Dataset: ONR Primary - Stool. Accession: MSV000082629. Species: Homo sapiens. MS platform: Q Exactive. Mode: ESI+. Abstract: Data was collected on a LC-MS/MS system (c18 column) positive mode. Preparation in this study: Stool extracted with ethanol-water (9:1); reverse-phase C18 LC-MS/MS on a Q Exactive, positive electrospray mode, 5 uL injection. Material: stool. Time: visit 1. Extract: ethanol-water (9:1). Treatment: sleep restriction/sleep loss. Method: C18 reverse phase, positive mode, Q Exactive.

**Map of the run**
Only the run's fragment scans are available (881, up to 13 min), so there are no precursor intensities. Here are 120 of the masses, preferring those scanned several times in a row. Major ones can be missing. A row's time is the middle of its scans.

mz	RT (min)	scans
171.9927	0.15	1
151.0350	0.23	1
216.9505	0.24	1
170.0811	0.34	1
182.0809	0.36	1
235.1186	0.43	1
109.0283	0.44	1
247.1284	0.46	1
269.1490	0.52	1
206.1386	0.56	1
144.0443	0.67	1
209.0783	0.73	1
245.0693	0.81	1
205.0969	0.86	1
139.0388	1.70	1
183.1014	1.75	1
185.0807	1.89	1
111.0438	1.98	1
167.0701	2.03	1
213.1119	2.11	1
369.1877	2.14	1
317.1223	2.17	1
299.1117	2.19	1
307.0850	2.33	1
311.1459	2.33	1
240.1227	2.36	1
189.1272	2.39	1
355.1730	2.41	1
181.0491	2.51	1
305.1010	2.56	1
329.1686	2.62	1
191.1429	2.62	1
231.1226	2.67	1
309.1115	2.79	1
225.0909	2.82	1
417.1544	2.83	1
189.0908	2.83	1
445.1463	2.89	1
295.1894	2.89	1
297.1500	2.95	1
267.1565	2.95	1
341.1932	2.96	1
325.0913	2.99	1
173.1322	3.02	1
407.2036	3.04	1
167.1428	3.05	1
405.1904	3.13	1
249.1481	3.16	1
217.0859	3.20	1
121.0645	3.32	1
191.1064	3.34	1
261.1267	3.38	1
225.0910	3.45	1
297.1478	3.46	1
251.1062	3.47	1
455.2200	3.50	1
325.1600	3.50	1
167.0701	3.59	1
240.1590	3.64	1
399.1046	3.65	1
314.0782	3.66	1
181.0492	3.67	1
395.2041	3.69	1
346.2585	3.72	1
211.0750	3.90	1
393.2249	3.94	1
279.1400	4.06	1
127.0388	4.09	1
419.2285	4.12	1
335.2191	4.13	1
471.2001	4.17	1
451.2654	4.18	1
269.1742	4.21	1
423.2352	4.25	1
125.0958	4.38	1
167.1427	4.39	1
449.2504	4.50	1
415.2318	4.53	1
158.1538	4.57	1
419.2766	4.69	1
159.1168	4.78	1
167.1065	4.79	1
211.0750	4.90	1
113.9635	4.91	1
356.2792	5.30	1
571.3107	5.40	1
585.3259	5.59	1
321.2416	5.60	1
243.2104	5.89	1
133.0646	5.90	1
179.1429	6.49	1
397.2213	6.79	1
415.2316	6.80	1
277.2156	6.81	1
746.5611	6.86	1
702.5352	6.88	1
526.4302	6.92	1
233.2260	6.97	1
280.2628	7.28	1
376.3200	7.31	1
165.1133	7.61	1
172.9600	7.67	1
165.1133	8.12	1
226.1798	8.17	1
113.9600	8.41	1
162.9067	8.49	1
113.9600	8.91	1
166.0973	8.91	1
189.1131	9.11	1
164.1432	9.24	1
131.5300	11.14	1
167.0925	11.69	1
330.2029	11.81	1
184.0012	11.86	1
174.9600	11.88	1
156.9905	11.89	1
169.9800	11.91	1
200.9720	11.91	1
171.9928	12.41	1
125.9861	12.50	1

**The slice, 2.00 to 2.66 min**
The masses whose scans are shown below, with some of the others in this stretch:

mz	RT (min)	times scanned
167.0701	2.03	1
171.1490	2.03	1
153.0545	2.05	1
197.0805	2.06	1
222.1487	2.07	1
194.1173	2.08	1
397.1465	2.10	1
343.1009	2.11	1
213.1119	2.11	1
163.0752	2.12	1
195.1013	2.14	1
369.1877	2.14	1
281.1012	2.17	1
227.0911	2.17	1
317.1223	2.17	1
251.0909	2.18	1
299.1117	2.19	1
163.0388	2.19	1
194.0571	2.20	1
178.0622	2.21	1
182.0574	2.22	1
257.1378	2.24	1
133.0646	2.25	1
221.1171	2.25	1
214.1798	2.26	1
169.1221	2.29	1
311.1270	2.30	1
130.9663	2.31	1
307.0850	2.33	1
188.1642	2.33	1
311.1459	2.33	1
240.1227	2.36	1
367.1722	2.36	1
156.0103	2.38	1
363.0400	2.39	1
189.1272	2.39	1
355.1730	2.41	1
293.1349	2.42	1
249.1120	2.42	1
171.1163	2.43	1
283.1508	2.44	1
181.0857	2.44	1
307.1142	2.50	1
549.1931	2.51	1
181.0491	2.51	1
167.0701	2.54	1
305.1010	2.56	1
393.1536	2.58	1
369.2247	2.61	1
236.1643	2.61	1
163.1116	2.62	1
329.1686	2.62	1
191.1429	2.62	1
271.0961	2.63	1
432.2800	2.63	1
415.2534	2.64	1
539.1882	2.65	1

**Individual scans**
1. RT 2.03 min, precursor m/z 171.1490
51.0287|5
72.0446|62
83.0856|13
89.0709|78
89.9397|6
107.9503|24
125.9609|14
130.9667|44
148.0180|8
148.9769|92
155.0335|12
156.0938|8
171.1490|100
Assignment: Best ion formula, uncertain: C9H19N2O+.

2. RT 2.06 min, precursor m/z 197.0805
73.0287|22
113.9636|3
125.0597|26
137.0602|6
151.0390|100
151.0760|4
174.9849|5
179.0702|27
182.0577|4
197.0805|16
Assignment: Tentatively beta-Hydroxypropiovanillone, COc1cc(C(=O)CCO)ccc1O (C10H12O4, [M+H]+). Class: Organooxygen compounds.
Possible structures for C10H12O4 [M+H]+ (probability): beta-Hydroxypropiovanillone, COc1cc(C(=O)CCO)ccc1O, p=0.57 | 3-hydroxy-1-(3-hydroxy-4-methoxyphenyl)propan-1-one, COc1ccc(C(=O)CCO)cc1O, p=0.03 | not listed, p=0.40
Peaks: 73.0287: C3H5O2+ | 125.0597: C7H9O2+ (C3H4O2 lost) | 137.0602: C8H9O2+ (C2H4O2 lost) | 151.0390: C8H7O3+ (C2H6O lost) | 151.0760: C9H11O2+ (CH2O2 lost) | 179.0702: C10H11O3+ (H2O lost) | 197.0805: C10H13O4+ (precursor)

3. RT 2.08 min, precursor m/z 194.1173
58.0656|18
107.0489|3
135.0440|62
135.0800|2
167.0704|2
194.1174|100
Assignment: Ion C11H16NO2+, likely [M]+ of C11H16NO2; structure open.
Possible structures for C11H16NO2 [M]+ (probability): (4-carboxyphenyl)methyl-trimethylazanium, C[N+](C)(C)Cc1ccc(C(=O)O)cc1, p=0.53 | (3-carboxyphenyl)methyl-trimethylazanium, C[N+](C)(C)Cc1cccc(C(=O)O)c1, p=0.06 | not listed, p=0.41
Peaks: 58.0656: C3H8N+ | 107.0489: C7H7O+ (C4H9NO lost) | 135.0440: C8H7O2+ (C3H9N lost) | 194.1174: C11H16NO2+ (precursor)

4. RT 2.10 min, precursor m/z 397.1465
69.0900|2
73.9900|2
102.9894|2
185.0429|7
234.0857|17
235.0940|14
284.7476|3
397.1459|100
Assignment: Ion C17H26NaO9+, likely [M+Na]+ of C17H26O9; structure open. This scan alone may not settle the call.
Possible structures for C17H26O9 [M+Na]+ (probability): Dihydrosyringin, COc1cc(CCCO)cc(OC)c1OC1OC(CO)C(O)C(O)C1O, p=0.11 | CCC(O)c1cc(OC)c(OC2OC(CO)C(O)C(O)C2O)c(OC)c1, p=0.08 | COc1cc(CC(C)CO)cc(OC2OC(CO)C(O)C(O)C2O)c1O (in silico), p=0.05 | not listed, p=0.76
Peaks: 185.0429: C6H10NaO5+ | 234.0857: C11H15NaO4+• | 235.0940: C11H16NaO4+ | 397.1459: C17H26NaO9+ (precursor)

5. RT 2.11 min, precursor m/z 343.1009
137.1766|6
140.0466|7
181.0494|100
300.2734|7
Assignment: Best ion formula, uncertain: C15H19O9+. This scan alone may not settle the call.
Possible structures for C15H20O10 [M+H-H2O]+ (probability): COc1cc(C(=O)OCC2OC(O)C(O)C(O)C2O)cc(OC)c1O, p=0.36 | Benzoic acid + 1O, 2MeO, O-Hex, COc1cc(C(=O)OC2OC(CO)C(O)C(O)C2O)cc(OC)c1O, p=0.03 | not listed, p=0.61
Peaks: 181.0494: C9H9O4+

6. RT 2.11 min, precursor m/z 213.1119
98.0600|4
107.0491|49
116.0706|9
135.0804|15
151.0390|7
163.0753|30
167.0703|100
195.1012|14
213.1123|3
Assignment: Tentatively 4-(3-hydroxypropyl)-2,6-dimethoxyphenol, COc1cc(CCCO)cc(OC)c1O (C11H16O4, [M+H]+). Class: Phenols.
Possible structures for C11H16O4 [M+H]+ (probability): 4-(3-hydroxypropyl)-2,6-dimethoxyphenol, COc1cc(CCCO)cc(OC)c1O, p=0.68 | not listed, p=0.32
Peaks: 107.0491: C7H7O+ | 135.0804: C9H11O+ (C2H6O3 lost) | 151.0390: C8H7O3+ | 163.0753: C10H11O2+ | 167.0703: C9H11O3+ (C2H6O lost) | 195.1012: C11H15O3+ (H2O lost) | 213.1123: C11H17O4+ (precursor)

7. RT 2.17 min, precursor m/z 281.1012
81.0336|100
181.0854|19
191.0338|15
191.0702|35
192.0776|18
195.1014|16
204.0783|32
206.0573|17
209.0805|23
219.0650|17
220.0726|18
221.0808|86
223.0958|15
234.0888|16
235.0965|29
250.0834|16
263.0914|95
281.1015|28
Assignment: Composition C14H17O6+; not identified further.
Peaks: 81.0336: C5H5O+ | 181.0854: C10H13O3+ | 191.0338: C10H7O4+ (C4H10O2 lost) | 191.0702: C11H11O3+ (C3H6O3 lost) | 192.0776: C11H12O3+• | 195.1014: C11H15O3+ (C3H2O3 lost) | 204.0783: C12H12O3+• | 206.0573: C11H10O4+• | 209.0805: C11H13O4+ (C3H4O2 lost) | 219.0650: C12H11O4+ (C2H6O2 lost) | 220.0726: C12H12O4+• | 221.0808: C12H13O4+ (C2H4O2 lost) | 223.0958: C12H15O4+ (C2H2O2 lost) | 234.0888: C13H14O4+• | 235.0965: C13H15O4+ (CH2O2 lost) | 250.0834: C13H14O5+• | 263.0914: C14H15O5+ (H2O lost) | 281.1015: C14H17O6+ (precursor)

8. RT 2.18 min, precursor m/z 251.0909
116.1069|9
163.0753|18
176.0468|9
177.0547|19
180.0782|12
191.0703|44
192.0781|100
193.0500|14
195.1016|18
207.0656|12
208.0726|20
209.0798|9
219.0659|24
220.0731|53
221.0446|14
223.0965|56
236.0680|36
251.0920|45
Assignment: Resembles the [M+H-H2O]+ spectrum of 5-(3,4-dimethoxyphenyl)penta-2,4-dienoic acid (COc1ccc(C=CC=CC(=O)O)cc1OC, m/z 217.0859); the precursor differs by +H2O2. That gives C13H15O5+. The scaffold is a hypothesis.
Peaks: 163.0753: C10H11O2+ (C3H4O3 lost) | 177.0547: C10H9O3+ (C3H6O2 lost) | 180.0782: C10H12O3+• | 191.0703: C11H11O3+ (C2H4O2 lost) | 192.0781: C11H12O3+• | 193.0500: C10H9O4+ (C3H6O lost) | 207.0656: C11H11O4+ (C2H4O lost) | 208.0726: C11H12O4+• | 209.0798: C11H13O4+ (C2H2O lost) | 219.0659: C12H11O4+ (CH4O lost) | 220.0731: C12H12O4+• | 221.0446: C11H9O5+ (C2H6 lost) | 223.0965: C12H15O4+ (CO lost) | 236.0680: C12H12O5+• | 251.0920: C13H15O5+ (precursor)

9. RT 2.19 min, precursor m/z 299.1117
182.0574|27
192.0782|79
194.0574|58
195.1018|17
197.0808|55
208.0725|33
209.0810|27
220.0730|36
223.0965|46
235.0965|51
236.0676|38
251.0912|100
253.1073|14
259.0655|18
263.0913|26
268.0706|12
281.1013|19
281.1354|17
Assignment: Composition C14H19O7+; not identified further.
Peaks: 182.0574: C9H10O4+• | 192.0782: C11H12O3+• | 194.0574: C10H10O4+• | 195.1018: C11H15O3+ | 197.0808: C10H13O4+ | 208.0725: C11H12O4+• | 209.0810: C11H13O4+ (C3H6O3 lost) | 220.0730: C12H12O4+• | 223.0965: C12H15O4+ (C2H4O3 lost) | 235.0965: C13H15O4+ (CH2O2 + H2O lost) | 236.0676: C12H12O5+• | 251.0912: C13H15O5+ (CH4O2 lost) | 253.1073: C13H17O5+ (CH2O2 lost) | 263.0913: C14H15O5+ (2 H2O lost) | 281.1013: C14H17O6+ (H2O lost)

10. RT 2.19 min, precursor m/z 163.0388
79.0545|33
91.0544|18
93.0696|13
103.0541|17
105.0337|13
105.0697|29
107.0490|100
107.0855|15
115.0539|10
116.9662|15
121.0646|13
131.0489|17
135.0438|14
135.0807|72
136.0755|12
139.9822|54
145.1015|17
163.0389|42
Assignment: Composition C9H7O3+; not identified further.

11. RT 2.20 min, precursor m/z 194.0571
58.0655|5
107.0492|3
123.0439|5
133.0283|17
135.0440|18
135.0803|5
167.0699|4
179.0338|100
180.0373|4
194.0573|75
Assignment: Reads as calcium adduct ion (CaC4H14N2O4+).

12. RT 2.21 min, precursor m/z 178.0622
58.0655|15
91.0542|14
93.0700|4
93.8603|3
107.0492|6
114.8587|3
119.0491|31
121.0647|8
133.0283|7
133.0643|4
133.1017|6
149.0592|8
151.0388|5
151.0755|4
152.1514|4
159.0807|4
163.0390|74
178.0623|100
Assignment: Reads as calcium adduct ion (CaC4H14N2O3+).

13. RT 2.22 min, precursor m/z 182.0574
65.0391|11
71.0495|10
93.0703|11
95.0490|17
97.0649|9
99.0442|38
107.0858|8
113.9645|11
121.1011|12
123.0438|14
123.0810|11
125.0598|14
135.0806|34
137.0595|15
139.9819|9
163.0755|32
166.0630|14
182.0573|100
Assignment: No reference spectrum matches. Formula: undetermined. Fragments with one fitting formula: 125.0598 C7H9O2+, 123.0438 C7H7O2+, 99.0442 C5H7O2+, 71.0495 C4H7O+.

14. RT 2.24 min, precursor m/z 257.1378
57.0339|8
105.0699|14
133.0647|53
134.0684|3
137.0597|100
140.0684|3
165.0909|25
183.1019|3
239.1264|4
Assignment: Tentatively 2-[4-(3-Hydroxypropyl)-2-methoxyphenoxy]-1,3-propanediol, COc1cc(CCCO)ccc1OC(CO)CO (C13H20O5, [M+H]+). Class: Phenol ethers.
Possible structures for C13H20O5 [M+H]+ (probability): 2-[4-(3-Hydroxypropyl)-2-methoxyphenoxy]-1,3-propanediol, COc1cc(CCCO)ccc1OC(CO)CO, p=0.65 | not listed, p=0.35
Peaks: 57.0339: C3H5O+ | 105.0699: C8H9+ | 133.0647: C9H9O+ | 137.0597: C8H9O2+ | 165.0909: C10H13O2+ (C3H8O3 lost)

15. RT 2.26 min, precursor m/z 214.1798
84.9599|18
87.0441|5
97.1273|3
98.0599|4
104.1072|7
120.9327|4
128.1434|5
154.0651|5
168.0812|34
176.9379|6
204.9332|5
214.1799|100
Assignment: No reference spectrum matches. Formula: undetermined. Fragments with one fitting formula: 128.1434 C8H18N+, 104.1072 C5H14NO+, 98.0599 C5H8NO+, 87.0441 C4H7O2+. Possible markers: 104.1072 (choline).

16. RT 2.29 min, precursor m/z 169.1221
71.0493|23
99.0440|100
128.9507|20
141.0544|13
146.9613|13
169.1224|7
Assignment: Ion C10H17O2+, likely [M+H]+ of C10H16O2; structure open.
Peaks: 71.0493: C4H7O+ (C6H10O lost) | 99.0440: C5H7O2+ (C5H10 lost) | 169.1224: C10H17O2+ (precursor)

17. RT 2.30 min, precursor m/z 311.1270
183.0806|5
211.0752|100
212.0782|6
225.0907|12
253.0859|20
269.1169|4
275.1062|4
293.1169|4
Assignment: Ion C19H19O4+, likely [M+H]+ of C19H18O4; structure open.
Possible structures for C19H18O4 [M+H]+ (probability): O=C1CCc2ccc(O)c(c2)-c2cc(ccc2O)CCC(=O)C1 (in silico), p=0.11 | O=C1C=CC(O)Cc2ccc(O)c(c2)-c2cc(ccc2O)CC1, p=0.06 | not listed, p=0.83
Peaks: 183.0806: C13H11O+ | 211.0752: C14H11O2+ | 225.0907: C15H13O2+ (C4H6O2 lost) | 253.0859: C16H13O3+ (C3H6O lost) | 275.1062: C19H15O2+ (2 H2O lost)

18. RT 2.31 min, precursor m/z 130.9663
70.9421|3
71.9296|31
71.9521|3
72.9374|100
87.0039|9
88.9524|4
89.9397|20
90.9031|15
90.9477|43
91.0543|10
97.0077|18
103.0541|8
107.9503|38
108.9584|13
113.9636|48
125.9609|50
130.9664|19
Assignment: Likely inorganic or metal-containing ion.

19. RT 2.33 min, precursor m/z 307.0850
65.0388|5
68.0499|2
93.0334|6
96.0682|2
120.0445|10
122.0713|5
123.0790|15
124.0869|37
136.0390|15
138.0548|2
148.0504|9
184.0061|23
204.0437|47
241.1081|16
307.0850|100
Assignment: Likely Cc1cc(C)nc(NS(=O)(=O)c2ccc(NC=O)cc2)n1 (C13H14N4O3S, [M+H]+). Class: Benzene and substituted derivatives.
Possible structures for C13H14N4O3S [M+H]+ (probability): Cc1cc(C)nc(NS(=O)(=O)c2ccc(NC=O)cc2)n1, p=0.73 | not listed, p=0.27
Peaks: 65.0388: C5H5+ | 93.0334: C6H5O+ | 120.0445: C7H6NO+ from *c1ccc(NC=O)cc1 | 122.0713: C6H8N3+ from *Nc1nc(C)cc(C)n1 | 123.0790: C6H9N3+• | 124.0869: C6H10N3+ from *Nc1nc(C)cc(C)n1 | 136.0390: C7H6NO2+ | 148.0504: C7H6N3O+ | 184.0061: C7H6NO3S+ from *S(=O)(=O)c1ccc(NC=O)cc1 | 204.0437: C6H10N3O3S+ | 241.1081: C13H13N4O+ (H2O2S lost) | 307.0850: C13H15N4O3S+ (precursor)

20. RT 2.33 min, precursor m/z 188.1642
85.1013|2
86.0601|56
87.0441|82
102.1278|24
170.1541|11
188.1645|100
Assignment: Ion C10H22NO2+, likely [M+H]+ of C10H21NO2; structure open. Class: Carboxylic acids and derivatives.
Possible structures for C10H21NO2 [M+H]+ (probability): 4-(hexylamino)butanoic acid, CCCCCCNCCCC(=O)O, p=0.48 | not listed, p=0.52
Peaks: 86.0601: C4H8NO+ | 87.0441: C4H7O2+ | 102.1278: C6H16N+ (C4H6O2 lost) | 170.1541: C10H20NO+ (H2O lost) | 188.1645: C10H22NO2+ (precursor)

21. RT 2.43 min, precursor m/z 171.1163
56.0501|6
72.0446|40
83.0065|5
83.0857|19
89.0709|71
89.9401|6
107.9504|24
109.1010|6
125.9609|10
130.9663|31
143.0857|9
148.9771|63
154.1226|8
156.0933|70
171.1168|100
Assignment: Composition C13H15+; not identified further. This ion alone may not settle the call.

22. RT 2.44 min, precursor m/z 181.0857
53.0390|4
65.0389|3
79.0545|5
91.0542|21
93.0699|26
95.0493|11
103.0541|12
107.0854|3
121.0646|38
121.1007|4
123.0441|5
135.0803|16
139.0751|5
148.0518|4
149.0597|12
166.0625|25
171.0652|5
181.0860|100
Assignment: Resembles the [M+H-H2O]+ spectrum of Vanylglycol (COc1cc(C(O)CO)ccc1O, m/z 167.0703); the precursor differs by +CH2. That gives C10H13O3+. Treat the relationship as a lead only.
Peaks: 53.0390: C4H5+ | 65.0389: C5H5+ | 79.0545: C6H7+ | 91.0542: C7H7+ (C3H6O3 lost) | 93.0699: C7H9+ (C3H4O3 lost) | 95.0493: C6H7O+ (C4H6O2 lost) | 103.0541: C8H7+ (C2H6O3 lost) | 121.0646: C8H9O+ (C2H4O2 lost) | 123.0441: C7H7O2+ (C3H6O lost) | 135.0803: C9H11O+ (CH2O2 lost) | 139.0751: C8H11O2+ (C2H2O lost) | 148.0518: C9H8O2+• | 149.0597: C9H9O2+ (CH4O lost) | 181.0860: C10H13O3+ (precursor)

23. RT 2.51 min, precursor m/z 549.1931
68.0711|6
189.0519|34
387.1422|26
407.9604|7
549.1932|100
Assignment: Composition C25H34NaO12+; not identified further.
Peaks: 189.0519: C9H10NaO3+ | 387.1422: C19H24NaO7+ | 549.1932: C25H34NaO12+ (precursor)

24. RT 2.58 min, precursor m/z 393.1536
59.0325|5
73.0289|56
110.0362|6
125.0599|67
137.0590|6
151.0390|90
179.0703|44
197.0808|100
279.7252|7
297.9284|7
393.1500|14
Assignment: Composition C20H25O8+; not identified further. Class: Organooxygen compounds.
Peaks: 73.0289: C3H5O2+ | 125.0599: C7H9O2+ | 137.0590: C8H9O2+ | 151.0390: C8H7O3+ | 179.0703: C10H11O3+ | 197.0808: C10H13O4+ | 393.1500: C20H25O8+ (precursor)

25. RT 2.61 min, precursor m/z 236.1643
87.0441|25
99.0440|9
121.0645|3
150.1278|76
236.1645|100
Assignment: Composition C14H22NO2+; not identified further.
Peaks: 87.0441: C4H7O2+ | 99.0440: C5H7O2+ | 150.1278: C10H16N+ (C4H6O2 lost) | 236.1645: C14H22NO2+ (precursor)

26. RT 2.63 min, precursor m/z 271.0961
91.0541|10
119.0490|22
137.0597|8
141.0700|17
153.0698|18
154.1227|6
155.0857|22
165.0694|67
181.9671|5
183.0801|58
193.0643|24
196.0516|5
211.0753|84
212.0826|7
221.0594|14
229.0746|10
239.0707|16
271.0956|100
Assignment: Ion C16H15O4+, likely [M+H]+ of C16H14O4; structure open. Class: Stilbenes.
Possible structures for C16H14O4 [M+H]+ (probability): COc1cc(C=Cc2ccc(O)c(C=O)c2)ccc1O, p=0.12 | COc1cc(C=Cc2ccc(O)cc2)cc(C=O)c1O (in silico), p=0.05 | not listed, p=0.83
Peaks: 91.0541: C7H7+ | 119.0490: C8H7O+ | 137.0597: C8H9O2+ | 141.0700: C11H9+ | 153.0698: C12H9+ | 155.0857: C12H11+ | 165.0694: C13H9+ | 183.0801: C13H11O+ (C3H4O3 lost) | 193.0643: C14H9O+ (C2H6O3 lost) | 211.0753: C14H11O2+ (C2H4O2 lost) | 221.0594: C15H9O2+ | 239.0707: C15H11O3+ (CH4O lost) | 271.0956: C16H15O4+ (precursor)

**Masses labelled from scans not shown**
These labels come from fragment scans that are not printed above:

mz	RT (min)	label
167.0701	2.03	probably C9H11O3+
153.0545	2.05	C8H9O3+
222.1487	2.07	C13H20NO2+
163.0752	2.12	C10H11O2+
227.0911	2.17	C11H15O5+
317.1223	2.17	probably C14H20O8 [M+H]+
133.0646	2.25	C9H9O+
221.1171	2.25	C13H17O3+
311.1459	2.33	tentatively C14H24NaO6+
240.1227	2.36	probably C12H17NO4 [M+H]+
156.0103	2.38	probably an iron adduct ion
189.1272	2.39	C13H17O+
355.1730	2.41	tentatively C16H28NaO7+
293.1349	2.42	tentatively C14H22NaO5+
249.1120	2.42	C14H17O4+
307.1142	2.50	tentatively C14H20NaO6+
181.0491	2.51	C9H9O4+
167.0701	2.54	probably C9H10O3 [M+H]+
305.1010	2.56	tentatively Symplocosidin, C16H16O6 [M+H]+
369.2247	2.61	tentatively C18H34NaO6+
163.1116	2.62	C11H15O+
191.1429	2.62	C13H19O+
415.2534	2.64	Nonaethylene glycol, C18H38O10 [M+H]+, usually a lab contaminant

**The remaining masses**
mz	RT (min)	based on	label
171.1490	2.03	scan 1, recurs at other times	tentatively C9H19N2O+ (perhaps background, or a peak's tail)
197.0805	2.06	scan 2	tentatively beta-Hydroxypropiovanillone, C10H12O4 [M+H]+
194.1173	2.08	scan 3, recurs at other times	probably C11H16NO2 [M]+ (perhaps background, or a peak's tail)
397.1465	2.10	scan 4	probably C17H26O9 [M+Na]+
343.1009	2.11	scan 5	tentatively C15H19O9+
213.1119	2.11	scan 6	tentatively 4-(3-hydroxypropyl)-2,6-dimethoxyphenol, C11H16O4 [M+H]+
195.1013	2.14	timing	probably [M+H-H2O]+ of the molecule that gives 213.1119 (tentatively 4-(3-hydroxypropyl)-2,6-dimethoxyphenol)
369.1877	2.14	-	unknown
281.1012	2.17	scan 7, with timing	probably [M+H-2H2O]+ of the molecule that gives 317.1223 (C14H20O8)
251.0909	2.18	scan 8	C13H15O5+
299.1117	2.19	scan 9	C14H19O7+
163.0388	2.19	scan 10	probably C9H7O3+
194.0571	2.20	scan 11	probably a calcium adduct ion
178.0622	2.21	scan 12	probably a calcium adduct ion
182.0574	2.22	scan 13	unknown
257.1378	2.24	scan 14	tentatively 2-[4-(3-Hydroxypropyl)-2-methoxyphenoxy]-1,3-propanediol, C13H20O5 [M+H]+
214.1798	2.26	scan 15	unknown
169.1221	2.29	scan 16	probably C10H16O2 [M+H]+
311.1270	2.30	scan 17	probably C19H18O4 [M+H]+
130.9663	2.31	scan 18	probably an inorganic or metal-containing ion
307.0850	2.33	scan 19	likely Cc1cc(C)nc(NS(=O)(=O)c2ccc(NC=O)cc2)n1, C13H14N4O3S [M+H]+
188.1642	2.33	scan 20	probably C10H21NO2 [M+H]+
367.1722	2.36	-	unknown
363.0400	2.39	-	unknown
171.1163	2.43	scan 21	probably C13H15+
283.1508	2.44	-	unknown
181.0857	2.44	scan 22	C10H13O3+
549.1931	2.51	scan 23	C25H34NaO12+
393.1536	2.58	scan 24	C20H25O8+
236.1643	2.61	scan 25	C14H22NO2+
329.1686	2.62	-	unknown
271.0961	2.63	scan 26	probably C16H14O4 [M+H]+
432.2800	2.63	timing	probably [M+NH4]+ of the molecule that gives 415.2534 (Nonaethylene glycol), usually a lab contaminant
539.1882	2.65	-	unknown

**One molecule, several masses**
- At 2.11 min, 2 masses probably come from one molecule, tentatively 4-(3-hydroxypropyl)-2,6-dimethoxyphenol (C11H16O4): 213.1119 [M+H]+ and 195.1013 [M+H-H2O]+.
- At 2.17 min, 2 masses probably come from one molecule, C14H20O8: 317.1223 [M+H]+ and 281.1012 [M+H-2H2O]+.
- At 2.64 min, 2 masses probably come from one molecule, Nonaethylene glycol (C18H38O10), usually a lab contaminant: 415.2534 [M+H]+ and 432.2800 [M+NH4]+.